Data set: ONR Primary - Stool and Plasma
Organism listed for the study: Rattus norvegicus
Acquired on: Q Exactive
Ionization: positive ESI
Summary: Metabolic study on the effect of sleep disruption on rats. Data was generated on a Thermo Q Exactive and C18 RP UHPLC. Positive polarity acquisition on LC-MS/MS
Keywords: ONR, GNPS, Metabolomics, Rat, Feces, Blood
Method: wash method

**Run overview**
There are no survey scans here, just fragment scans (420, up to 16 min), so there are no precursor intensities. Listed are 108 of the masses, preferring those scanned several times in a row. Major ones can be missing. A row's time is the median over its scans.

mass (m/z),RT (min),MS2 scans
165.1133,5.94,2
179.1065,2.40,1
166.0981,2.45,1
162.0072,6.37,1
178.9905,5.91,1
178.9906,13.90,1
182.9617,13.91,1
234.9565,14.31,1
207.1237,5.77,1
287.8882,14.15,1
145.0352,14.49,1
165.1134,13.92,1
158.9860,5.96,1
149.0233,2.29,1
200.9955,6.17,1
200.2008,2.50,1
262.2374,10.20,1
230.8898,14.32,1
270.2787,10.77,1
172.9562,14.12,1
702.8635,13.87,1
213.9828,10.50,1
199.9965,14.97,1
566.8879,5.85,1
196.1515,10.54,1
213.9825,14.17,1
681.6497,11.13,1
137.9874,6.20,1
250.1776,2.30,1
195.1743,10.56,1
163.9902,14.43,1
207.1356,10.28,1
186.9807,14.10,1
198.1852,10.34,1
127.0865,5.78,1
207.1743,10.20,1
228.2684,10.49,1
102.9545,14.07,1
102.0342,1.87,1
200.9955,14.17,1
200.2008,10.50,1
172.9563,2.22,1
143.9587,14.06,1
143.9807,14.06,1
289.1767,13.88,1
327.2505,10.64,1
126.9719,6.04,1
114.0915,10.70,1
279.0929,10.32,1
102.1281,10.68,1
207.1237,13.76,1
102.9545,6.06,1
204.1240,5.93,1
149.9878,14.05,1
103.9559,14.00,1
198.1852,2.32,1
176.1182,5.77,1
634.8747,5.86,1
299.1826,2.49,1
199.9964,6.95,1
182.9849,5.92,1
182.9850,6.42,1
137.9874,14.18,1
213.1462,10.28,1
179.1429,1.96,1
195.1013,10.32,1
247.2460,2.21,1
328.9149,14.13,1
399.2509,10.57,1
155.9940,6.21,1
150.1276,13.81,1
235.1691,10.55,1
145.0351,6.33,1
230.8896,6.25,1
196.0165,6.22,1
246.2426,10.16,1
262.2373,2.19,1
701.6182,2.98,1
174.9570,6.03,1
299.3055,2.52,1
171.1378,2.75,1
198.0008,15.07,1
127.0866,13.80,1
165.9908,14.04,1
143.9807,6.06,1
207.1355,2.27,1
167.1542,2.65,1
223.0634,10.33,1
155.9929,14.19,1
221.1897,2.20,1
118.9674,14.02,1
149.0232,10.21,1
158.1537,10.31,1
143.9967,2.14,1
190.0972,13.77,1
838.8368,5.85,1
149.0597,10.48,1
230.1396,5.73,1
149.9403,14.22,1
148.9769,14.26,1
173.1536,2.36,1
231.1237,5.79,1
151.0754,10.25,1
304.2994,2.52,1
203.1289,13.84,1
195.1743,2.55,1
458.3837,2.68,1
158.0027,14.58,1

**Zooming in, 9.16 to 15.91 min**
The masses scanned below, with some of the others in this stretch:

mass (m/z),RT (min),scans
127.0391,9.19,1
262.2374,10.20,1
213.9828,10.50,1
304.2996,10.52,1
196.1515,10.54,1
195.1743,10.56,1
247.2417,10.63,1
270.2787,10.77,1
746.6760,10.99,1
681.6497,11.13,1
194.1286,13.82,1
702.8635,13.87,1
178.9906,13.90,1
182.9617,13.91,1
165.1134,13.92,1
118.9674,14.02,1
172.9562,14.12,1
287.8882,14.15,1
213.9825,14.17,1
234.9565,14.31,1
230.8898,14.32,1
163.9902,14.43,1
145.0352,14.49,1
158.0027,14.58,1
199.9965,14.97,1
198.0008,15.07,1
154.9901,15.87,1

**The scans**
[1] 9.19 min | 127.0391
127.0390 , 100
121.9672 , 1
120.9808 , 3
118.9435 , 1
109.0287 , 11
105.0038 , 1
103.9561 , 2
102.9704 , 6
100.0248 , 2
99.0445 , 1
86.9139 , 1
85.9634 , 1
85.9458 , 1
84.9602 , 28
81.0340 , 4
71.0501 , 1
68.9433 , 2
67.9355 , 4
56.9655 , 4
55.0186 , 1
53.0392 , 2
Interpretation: Ion formula probably C6H7O3+. This spectrum alone may not be enough to confirm it.

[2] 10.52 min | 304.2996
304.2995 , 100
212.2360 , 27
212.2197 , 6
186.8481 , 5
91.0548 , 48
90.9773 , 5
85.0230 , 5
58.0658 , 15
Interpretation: [M]+ of C21H38N; a weak lead is Benzododecinium, CCCCCCCCCCCC[N+](C)(C)Cc1ccccc1 or something close to it. This spectrum alone may not be enough to confirm it.
Assigned peaks:
304.2995: precursor
91.0548: C7H7+
58.0658: C3H8N+

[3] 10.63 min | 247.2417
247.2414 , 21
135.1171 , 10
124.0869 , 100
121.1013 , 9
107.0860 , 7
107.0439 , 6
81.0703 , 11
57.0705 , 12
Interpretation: Ion formula C18H31+; adduct and structure open. Another ion of the same compound would help confirm this. Some main peaks are unassigned, so the spectrum may be mixed.

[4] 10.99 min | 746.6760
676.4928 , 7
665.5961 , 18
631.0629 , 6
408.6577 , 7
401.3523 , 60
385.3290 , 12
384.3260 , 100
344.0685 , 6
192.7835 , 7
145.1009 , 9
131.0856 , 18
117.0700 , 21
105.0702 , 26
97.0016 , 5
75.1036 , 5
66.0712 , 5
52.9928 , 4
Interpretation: Tentative formulas, best first: C46H88N3O4+, score 0.51. Assuming C46H88N3O4+: fragments: 401.3523 C26H45N2O+, 384.3260 C26H42NO+, 145.1009 C11H13+, 131.0856 C10H11+, 117.0700 C9H9+, 105.0702 C8H9+.

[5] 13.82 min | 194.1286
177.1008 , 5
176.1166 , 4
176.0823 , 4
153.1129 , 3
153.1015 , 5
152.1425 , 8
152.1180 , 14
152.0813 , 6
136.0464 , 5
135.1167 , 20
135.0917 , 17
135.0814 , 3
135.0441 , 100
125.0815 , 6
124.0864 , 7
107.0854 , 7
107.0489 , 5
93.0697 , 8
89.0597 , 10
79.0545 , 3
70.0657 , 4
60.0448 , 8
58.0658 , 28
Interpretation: Ion formula C10H16N3O+; adduct and structure open. Another ion of the same compound would help confirm this.

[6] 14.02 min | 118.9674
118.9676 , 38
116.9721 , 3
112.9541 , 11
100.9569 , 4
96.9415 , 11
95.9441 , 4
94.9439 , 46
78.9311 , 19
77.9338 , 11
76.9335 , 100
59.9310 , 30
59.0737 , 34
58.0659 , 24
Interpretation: Likely inorganic or metal-containing ion.

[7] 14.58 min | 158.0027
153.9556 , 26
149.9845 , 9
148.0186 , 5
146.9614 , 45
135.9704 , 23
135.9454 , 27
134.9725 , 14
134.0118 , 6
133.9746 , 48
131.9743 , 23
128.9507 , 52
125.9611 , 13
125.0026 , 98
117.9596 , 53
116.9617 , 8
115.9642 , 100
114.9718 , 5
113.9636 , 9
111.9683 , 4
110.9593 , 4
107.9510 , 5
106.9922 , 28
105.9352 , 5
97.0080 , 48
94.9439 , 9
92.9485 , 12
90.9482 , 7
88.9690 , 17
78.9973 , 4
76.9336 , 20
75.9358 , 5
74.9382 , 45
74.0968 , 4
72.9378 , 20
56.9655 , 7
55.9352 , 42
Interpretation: Likely inorganic or metal-containing ion.

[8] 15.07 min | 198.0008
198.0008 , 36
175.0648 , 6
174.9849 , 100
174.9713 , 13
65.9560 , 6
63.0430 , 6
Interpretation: Likely inorganic or metal-containing ion.

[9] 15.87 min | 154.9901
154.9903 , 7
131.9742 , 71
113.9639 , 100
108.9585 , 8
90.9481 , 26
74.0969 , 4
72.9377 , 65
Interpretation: Likely inorganic or metal-containing ion.

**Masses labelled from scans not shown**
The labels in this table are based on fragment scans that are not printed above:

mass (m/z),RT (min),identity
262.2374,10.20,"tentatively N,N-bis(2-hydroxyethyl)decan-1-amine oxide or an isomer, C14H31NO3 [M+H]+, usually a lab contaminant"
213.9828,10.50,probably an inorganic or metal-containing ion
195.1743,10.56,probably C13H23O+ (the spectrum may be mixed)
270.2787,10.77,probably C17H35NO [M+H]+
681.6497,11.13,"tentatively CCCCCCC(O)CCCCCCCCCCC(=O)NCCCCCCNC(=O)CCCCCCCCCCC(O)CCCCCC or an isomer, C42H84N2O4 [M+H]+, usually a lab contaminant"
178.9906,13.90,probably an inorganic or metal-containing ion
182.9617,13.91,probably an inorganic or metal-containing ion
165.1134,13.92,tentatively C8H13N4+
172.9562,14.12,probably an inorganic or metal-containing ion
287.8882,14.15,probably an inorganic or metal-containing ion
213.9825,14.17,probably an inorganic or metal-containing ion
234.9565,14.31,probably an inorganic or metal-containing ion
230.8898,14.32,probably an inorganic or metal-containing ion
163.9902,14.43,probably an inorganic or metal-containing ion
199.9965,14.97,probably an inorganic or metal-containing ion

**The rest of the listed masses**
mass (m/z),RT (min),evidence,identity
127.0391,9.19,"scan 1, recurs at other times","tentatively C6H7O3+ (perhaps background, or a peak's tail)"
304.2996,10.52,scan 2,"tentatively Benzododecinium or an isomer, C21H38N [M]+, usually a lab contaminant"
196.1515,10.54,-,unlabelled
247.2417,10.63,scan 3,probably C18H31+ (the spectrum may be mixed)
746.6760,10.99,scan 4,unlabelled
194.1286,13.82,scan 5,probably C10H16N3O+
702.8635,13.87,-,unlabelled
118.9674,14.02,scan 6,probably an inorganic or metal-containing ion
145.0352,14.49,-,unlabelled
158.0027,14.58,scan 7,probably an inorganic or metal-containing ion
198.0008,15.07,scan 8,probably an inorganic or metal-containing ion
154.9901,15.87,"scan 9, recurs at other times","probably an inorganic or metal-containing ion (perhaps background, or a peak's tail)"